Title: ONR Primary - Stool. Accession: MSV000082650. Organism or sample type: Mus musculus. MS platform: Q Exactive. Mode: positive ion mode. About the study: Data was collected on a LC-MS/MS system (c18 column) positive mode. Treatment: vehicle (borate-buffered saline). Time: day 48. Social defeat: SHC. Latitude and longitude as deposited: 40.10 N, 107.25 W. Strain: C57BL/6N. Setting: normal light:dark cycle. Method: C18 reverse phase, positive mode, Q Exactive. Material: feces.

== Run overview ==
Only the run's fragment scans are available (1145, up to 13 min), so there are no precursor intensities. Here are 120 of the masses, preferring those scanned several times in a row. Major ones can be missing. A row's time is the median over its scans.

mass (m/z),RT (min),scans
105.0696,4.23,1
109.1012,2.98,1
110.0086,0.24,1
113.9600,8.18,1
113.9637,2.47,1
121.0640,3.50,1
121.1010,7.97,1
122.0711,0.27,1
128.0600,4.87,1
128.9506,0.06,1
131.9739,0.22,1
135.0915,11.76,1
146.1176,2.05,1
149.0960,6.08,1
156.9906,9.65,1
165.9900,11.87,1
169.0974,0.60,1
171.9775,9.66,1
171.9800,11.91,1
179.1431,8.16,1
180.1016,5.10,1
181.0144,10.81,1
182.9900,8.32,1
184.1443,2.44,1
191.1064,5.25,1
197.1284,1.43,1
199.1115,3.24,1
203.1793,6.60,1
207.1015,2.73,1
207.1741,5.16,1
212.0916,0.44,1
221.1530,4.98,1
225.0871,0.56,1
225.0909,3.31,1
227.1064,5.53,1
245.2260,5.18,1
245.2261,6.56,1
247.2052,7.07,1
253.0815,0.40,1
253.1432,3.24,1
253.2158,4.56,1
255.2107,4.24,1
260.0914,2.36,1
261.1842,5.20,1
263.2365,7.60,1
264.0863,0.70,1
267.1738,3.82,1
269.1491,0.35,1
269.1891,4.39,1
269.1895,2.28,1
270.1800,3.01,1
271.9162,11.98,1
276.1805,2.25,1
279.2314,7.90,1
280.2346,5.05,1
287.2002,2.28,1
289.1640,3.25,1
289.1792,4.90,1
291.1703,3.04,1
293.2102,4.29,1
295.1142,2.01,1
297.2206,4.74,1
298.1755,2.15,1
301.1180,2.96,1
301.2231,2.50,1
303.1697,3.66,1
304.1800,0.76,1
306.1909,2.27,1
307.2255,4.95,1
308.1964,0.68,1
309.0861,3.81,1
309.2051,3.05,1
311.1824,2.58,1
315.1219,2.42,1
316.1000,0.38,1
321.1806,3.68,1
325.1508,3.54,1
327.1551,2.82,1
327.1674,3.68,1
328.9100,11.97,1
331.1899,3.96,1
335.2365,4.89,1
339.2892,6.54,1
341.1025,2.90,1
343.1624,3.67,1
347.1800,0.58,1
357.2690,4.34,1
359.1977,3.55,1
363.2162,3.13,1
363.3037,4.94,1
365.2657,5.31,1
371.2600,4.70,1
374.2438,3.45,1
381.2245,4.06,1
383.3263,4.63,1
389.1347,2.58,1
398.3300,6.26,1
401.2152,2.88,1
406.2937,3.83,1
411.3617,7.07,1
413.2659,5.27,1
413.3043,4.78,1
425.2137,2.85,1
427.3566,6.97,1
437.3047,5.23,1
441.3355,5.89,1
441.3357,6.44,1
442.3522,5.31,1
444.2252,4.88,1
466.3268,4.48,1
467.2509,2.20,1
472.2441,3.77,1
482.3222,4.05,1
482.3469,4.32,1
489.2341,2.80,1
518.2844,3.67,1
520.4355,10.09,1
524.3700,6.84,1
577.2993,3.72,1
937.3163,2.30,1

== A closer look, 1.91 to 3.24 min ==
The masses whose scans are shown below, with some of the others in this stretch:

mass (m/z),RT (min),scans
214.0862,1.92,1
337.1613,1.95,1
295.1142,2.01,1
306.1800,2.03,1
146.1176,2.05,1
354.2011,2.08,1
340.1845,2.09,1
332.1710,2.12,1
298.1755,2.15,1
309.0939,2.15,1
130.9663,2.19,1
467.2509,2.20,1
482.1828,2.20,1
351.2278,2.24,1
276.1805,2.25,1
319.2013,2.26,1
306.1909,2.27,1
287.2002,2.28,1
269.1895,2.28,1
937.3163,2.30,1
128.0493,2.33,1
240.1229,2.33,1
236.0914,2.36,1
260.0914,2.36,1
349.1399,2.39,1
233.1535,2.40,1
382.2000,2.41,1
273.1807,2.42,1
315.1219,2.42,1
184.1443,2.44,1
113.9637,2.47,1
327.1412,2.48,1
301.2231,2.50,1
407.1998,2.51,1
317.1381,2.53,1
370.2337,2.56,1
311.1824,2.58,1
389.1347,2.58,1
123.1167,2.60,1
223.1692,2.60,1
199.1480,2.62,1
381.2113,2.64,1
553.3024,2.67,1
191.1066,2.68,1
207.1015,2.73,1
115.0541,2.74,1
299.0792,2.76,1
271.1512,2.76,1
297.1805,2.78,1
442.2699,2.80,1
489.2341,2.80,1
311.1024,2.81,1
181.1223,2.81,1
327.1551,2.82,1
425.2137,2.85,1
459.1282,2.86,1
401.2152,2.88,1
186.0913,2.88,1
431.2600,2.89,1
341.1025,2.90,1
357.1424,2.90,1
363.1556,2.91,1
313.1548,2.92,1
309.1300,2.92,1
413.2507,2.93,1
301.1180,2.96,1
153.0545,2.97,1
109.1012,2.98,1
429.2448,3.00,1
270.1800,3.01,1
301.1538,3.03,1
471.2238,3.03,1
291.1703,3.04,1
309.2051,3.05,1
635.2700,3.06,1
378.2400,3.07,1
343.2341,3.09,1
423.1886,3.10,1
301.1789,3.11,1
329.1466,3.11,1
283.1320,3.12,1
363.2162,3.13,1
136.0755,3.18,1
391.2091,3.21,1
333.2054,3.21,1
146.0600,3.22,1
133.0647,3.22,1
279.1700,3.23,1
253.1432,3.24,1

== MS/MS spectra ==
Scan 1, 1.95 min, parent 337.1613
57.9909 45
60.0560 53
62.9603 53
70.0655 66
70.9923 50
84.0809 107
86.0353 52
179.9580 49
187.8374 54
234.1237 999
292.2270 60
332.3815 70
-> Best ion formula, uncertain: C14H21N6O4+. Another ion of the same compound would help confirm this. Confidence 0.59.

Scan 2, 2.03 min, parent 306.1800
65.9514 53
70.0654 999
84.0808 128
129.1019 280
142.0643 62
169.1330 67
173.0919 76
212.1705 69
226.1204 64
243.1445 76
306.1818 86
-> Fragments with one fitting formula: 173.0919 C7H13N2O3+, 129.1019 C6H13N2O+, 84.0808 C5H10N+, 70.0654 C4H8N+. Candidate ion formulas, none certain: C16H24N3O3+, score 0.29.

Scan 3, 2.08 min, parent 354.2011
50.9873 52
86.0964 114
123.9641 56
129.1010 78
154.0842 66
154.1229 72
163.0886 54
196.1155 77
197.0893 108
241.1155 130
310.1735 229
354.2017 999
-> Best ion formula, uncertain: C15H29N3NaO5+. This scan alone may not settle the call. Confidence 0.70.

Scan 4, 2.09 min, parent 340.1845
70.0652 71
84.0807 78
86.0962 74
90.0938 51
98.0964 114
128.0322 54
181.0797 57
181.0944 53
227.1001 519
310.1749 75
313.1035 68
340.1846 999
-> Neutral losses: CH2O to 310.1749. Best ion formula, uncertain: C14H27N3NaO5+. Confidence 0.71.

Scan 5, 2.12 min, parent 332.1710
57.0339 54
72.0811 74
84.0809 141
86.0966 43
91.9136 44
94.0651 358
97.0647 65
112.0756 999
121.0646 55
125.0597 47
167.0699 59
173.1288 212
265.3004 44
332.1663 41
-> Fragment formulas: 167.0699 C9H11O3+, 112.0756 C6H10NO+, 97.0647 C6H9O+, 94.0651 C6H8N+, 84.0809 C5H10N+, 72.0811 C4H10N+. Best ion formula, uncertain: C15H26NO7+. Confidence 0.68.

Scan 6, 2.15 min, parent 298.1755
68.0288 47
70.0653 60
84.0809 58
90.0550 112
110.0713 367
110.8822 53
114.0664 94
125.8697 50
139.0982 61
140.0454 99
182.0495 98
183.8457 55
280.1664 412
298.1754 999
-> Neutral losses: H2O to 280.1664. Composition C14H24N3O4+; not identified further. This scan alone may not settle the call. Confidence 0.93.

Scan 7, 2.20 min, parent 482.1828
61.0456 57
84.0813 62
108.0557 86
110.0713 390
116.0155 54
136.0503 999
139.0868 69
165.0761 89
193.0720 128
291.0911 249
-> Fragments with one fitting formula: 139.0868 C7H11N2O+, 110.0713 C5H8N3+, 108.0557 C5H6N3+, 84.0813 C5H10N+. Candidate ion formulas, none certain: C22H29N5NaO4S+, score 0.23.

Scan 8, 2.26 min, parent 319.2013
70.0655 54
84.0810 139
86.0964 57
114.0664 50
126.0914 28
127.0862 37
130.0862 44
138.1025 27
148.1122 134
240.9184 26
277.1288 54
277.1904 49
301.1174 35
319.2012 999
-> Neutral losses: C2H2O to 277.1904. Best ion formula, uncertain: C18H27N2O3+. This scan alone may not settle the call. Confidence 0.69.

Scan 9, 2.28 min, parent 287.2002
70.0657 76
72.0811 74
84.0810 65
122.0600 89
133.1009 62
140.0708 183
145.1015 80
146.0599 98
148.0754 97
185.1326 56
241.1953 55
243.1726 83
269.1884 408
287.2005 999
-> Neutral losses: CH2O2 to 241.1953. Fragments with one fitting formula: 145.1015 C11H13+, 133.1009 C10H13+, 84.0810 C5H10N+, 72.0811 C4H10N+, 70.0657 C4H8N+.

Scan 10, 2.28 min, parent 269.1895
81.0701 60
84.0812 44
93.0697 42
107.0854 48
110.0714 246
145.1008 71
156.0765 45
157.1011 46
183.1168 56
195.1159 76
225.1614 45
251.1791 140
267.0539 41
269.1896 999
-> Neutral losses: H2O to 251.1791. Fragments with one fitting formula: 157.1011 C12H13+, 145.1008 C11H13+, 107.0854 C8H11+, 93.0697 C7H9+, 81.0701 C6H9+.

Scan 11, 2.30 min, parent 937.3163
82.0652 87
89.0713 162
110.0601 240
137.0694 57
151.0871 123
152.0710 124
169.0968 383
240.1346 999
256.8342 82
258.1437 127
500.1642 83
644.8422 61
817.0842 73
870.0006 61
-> Fragments with one fitting formula: 152.0710 C8H10NO2+, 151.0871 C8H11N2O+, 110.0601 C6H8NO+, 89.0713 C3H9N2O+, 82.0652 C5H8N+.

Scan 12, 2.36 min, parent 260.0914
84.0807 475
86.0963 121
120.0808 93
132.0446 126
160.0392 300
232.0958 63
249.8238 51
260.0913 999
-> Neutral losses: CO to 232.0958. Composition C14H14NO4+; not identified further.

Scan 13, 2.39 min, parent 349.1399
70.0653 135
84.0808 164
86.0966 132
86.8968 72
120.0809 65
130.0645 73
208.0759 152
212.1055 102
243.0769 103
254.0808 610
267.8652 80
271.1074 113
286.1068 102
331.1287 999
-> Neutral losses: H2O to 331.1287. Fragments with one fitting formula: 130.0645 C9H8N+, 120.0809 C8H10N+, 86.0966 C5H12N+, 84.0808 C5H10N+, 70.0653 C4H8N+. Candidate ion formulas, none certain: C17H21N2O6+, score 0.49.

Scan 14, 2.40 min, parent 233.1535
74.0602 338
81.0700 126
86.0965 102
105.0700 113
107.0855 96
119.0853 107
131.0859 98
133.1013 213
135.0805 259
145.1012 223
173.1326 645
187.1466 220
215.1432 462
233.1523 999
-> Neutral losses: H2O to 215.1432, C2H4O2 to 173.1326. Fragments with one fitting formula: 173.1326 C13H17+, 145.1012 C11H13+, 135.0805 C9H11O+, 133.1013 C10H13+, 81.0700 C6H9+.

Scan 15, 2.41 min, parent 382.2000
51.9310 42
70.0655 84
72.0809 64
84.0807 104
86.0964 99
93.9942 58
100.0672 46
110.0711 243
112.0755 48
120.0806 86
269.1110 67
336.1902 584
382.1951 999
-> Fragments with one fitting formula: 120.0806 C8H10N+, 110.0711 C5H8N3+, 86.0964 C5H12N+, 84.0807 C5H10N+, 70.0655 C4H8N+.

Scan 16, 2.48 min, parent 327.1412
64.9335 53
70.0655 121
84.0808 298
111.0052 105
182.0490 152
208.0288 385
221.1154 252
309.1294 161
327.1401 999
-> Fragments with one fitting formula: 84.0808 C5H10N+, 70.0655 C4H8N+.

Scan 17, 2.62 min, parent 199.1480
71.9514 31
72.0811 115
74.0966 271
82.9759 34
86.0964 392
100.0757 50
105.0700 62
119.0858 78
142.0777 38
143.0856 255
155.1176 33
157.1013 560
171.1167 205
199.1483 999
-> Neutral losses: C2H4 to 171.1167, C3H6 to 157.1013, C4H8 to 143.0856. Fragments with one fitting formula: 171.1167 C13H15+, 157.1013 C12H13+, 143.0856 C11H11+, 119.0858 C9H11+, 105.0700 C8H9+.

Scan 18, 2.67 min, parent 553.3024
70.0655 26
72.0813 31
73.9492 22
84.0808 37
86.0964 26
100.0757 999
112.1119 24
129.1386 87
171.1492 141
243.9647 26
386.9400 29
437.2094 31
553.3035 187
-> Fragments with one fitting formula: 171.1492 C9H19N2O+, 129.1386 C7H17N2+, 100.0757 C5H10NO+.

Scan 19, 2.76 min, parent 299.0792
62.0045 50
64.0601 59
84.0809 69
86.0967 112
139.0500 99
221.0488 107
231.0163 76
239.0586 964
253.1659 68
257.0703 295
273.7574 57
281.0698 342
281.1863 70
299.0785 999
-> Reads as metal adduct ion. Confidence 0.52.

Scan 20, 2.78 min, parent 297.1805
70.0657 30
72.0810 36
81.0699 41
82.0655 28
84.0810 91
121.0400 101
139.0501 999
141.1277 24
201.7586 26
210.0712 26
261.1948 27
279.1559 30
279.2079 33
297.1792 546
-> Best ion formula, uncertain: C15H25N2O4+. Another ion of the same compound would help confirm this. Confidence 0.61.

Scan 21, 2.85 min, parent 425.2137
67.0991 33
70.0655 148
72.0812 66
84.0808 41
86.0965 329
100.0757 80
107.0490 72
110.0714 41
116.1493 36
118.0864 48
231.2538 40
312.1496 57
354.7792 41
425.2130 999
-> Best ion formula, uncertain: C18H29N6O6+. This spectrum alone may not be enough to confirm it. Confidence 0.70.
Possible structures for C18H28N6O6 [M+H]+ (probability):
- Ser-Arg-Tyr, NC(N)=NCCCC(NC(=O)C(N)CO)C(=O)NC(Cc1ccc(O)cc1)C(=O)O (0.22)
- none of these (0.78)

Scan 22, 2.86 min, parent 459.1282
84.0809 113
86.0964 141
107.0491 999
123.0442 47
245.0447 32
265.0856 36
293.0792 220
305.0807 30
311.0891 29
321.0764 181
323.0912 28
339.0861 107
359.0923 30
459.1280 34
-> Fragments with one fitting formula: 107.0491 C7H7O+, 86.0964 C5H12N+, 84.0809 C5H10N+.

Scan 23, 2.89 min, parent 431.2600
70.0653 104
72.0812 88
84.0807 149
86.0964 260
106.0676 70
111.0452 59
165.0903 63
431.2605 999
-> Fragments with one fitting formula: 86.0964 C5H12N+, 84.0807 C5H10N+, 72.0812 C4H10N+, 70.0653 C4H8N+.

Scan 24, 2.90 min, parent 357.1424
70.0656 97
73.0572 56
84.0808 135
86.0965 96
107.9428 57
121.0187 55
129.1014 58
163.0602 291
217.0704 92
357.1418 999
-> Best ion formula, uncertain: C17H22N2NaO5+. Another ion of the same compound would help confirm this. Confidence 0.88.

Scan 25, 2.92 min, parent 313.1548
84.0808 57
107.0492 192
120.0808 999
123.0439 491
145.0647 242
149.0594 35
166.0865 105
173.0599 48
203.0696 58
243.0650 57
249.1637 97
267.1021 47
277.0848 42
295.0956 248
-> Fragments: 145.0647 C10H9O+, 123.0439 C7H7O2+, 120.0808 C8H10N+, 107.0492 C7H7O+. [M+H]+ of C18H20N2O3; probably Phe-Phe, NC(Cc1ccccc1)C(=O)NC(Cc1ccccc1)C(=O)O or a near isomer. Confidence 0.87.

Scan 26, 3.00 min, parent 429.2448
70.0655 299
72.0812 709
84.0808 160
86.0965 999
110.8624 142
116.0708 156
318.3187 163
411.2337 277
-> Neutral losses: H2O to 411.2337. Fragments with one fitting formula: 116.0708 C5H10NO2+, 86.0965 C5H12N+, 84.0808 C5H10N+, 72.0812 C4H10N+, 70.0655 C4H8N+. Candidate ion formulas, none certain: C17H37N2O10+, score 0.41.

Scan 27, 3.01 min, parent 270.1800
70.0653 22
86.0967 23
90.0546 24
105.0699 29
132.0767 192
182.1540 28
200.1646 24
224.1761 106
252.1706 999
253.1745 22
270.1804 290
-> Neutral losses: H2O to 252.1706. Likely formula C13H23N3O3 ([M+H]+, ion C13H24N3O3+). Confidence 0.85.

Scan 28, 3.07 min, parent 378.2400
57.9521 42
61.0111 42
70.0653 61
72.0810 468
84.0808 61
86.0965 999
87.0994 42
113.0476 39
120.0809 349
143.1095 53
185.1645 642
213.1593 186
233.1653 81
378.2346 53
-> Fragment formulas: 233.1653 C14H21N2O+, 213.1593 C11H21N2O2+, 185.1645 C10H21N2O+, 120.0809 C8H10N+, 86.0965 C5H12N+, 72.0810 C4H10N+. Likely formula C20H31N3O4 ([M+H]+, ion C20H32N3O4+). Confidence 0.98.
Possible structures for C20H31N3O4 [M+H]+ (probability):
- Val-Leu-Phe, CC(C)CC(NC(=O)C(N)C(C)C)C(=O)NC(Cc1ccccc1)C(=O)O (0.19)
- Val-Ile-Phe, CCC(C)C(NC(=O)C(N)C(C)C)C(=O)NC(Cc1ccccc1)C(=O)O (0.08)
- none of these (0.73)

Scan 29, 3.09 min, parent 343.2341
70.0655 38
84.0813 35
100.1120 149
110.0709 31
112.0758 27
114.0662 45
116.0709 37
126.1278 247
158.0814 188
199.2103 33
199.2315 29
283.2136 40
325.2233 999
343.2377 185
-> Neutral losses: H2O to 325.2233. Best ion formula, uncertain: C16H31N4O4+. This scan alone may not settle the call. Confidence 0.88.

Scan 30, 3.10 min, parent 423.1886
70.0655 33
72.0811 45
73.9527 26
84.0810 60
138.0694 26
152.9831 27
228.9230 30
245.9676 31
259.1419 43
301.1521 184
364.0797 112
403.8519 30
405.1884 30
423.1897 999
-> Likely formula C22H28N2O5 ([M+Na]+, ion C22H28N2NaO5+). Another ion of the same compound would help confirm this. Confidence 0.83.

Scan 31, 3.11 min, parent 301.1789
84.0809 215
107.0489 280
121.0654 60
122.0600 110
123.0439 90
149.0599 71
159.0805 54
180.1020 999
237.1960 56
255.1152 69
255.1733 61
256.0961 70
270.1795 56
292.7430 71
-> Fragments with one fitting formula: 123.0439 C7H7O2+, 122.0600 C7H8NO+, 121.0654 C8H9O+, 107.0489 C7H7O+, 84.0809 C5H10N+.

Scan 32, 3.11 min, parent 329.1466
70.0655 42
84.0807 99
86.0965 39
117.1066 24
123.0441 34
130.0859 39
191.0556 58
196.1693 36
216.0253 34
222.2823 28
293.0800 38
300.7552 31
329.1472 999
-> Assigned ions: 130.0859 C6H12NO2+, 86.0965 C5H12N+, 84.0807 C5H10N+, 70.0655 C4H8N+. Best ion formula, uncertain: C16H22N2NaO4+. Confidence 0.55.

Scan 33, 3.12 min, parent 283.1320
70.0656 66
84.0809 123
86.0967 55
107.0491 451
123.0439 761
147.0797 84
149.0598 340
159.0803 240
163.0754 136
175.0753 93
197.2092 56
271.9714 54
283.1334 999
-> Fragments with one fitting formula: 123.0439 C7H7O2+, 107.0491 C7H7O+, 86.0967 C5H12N+, 84.0809 C5H10N+, 70.0656 C4H8N+.

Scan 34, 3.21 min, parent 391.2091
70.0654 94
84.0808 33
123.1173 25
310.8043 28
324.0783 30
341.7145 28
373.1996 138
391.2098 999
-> Neutral losses: H2O to 373.1996. Fragments with one fitting formula: 123.1173 C9H15+, 84.0808 C5H10N+, 70.0654 C4H8N+.

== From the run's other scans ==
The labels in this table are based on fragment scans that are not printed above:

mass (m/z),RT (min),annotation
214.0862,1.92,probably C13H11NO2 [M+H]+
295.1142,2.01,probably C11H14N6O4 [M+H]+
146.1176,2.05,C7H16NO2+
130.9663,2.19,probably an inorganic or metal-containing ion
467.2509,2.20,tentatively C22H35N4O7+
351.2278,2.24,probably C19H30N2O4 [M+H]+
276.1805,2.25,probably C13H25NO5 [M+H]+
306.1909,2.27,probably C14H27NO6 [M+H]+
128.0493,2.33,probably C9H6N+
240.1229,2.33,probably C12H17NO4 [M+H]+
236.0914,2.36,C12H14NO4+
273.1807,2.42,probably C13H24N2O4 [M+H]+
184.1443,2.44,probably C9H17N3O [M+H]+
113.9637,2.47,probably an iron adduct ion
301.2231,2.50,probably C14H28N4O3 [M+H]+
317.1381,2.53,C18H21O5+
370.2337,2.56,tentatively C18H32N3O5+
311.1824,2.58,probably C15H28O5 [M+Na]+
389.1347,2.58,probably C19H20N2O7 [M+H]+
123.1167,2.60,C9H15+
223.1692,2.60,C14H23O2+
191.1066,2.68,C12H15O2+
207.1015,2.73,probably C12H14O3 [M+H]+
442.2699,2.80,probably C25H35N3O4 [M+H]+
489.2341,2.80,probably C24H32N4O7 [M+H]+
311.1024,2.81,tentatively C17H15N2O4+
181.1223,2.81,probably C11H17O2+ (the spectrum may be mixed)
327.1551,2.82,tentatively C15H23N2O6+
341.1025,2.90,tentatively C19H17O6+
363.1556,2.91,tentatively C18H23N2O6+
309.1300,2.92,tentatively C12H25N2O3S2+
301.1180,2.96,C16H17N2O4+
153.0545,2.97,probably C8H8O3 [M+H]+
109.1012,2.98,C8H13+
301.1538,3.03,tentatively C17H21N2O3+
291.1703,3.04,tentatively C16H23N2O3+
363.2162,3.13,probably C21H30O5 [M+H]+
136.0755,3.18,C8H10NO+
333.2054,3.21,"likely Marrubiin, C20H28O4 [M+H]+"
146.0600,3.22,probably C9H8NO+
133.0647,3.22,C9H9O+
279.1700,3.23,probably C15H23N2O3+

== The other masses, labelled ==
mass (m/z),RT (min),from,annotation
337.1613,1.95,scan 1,tentatively C14H21N6O4+
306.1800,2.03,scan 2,unknown
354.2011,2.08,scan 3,tentatively C15H29N3NaO5+
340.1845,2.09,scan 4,tentatively C14H27N3NaO5+
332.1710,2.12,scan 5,tentatively C15H26NO7+
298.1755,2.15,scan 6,probably C14H24N3O4+
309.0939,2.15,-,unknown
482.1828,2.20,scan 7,unknown
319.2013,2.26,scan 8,tentatively C18H27N2O3+
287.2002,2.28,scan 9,unknown
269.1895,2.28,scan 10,unknown
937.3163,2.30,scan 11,unknown
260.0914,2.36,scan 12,probably C14H14NO4+
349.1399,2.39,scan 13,unknown
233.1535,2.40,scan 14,unknown
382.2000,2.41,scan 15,unknown
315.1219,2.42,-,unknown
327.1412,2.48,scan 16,unknown
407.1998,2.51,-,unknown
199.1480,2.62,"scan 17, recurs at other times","unknown (perhaps background, or a peak's tail)"
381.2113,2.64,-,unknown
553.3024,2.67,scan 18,unknown
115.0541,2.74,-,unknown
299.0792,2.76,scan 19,probably a metal adduct ion
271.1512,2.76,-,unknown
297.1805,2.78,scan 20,tentatively C15H25N2O4+
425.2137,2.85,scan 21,tentatively C18H29N6O6+
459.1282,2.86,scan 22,unknown
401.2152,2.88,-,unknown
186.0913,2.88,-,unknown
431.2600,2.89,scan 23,unknown
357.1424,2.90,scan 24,tentatively C17H22N2NaO5+
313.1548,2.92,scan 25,"likely Phe-Phe or an isomer, C18H20N2O3 [M+H]+"
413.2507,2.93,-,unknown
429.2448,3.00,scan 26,unknown
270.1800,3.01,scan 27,probably C13H23N3O3 [M+H]+
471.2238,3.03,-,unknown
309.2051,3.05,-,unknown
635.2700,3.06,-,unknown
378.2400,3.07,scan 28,probably C20H31N3O4 [M+H]+
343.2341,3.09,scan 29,tentatively C16H31N4O4+
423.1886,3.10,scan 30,probably C22H28N2O5 [M+Na]+
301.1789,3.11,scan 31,unknown
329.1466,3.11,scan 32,tentatively C16H22N2NaO4+
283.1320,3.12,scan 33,unknown
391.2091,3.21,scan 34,unknown
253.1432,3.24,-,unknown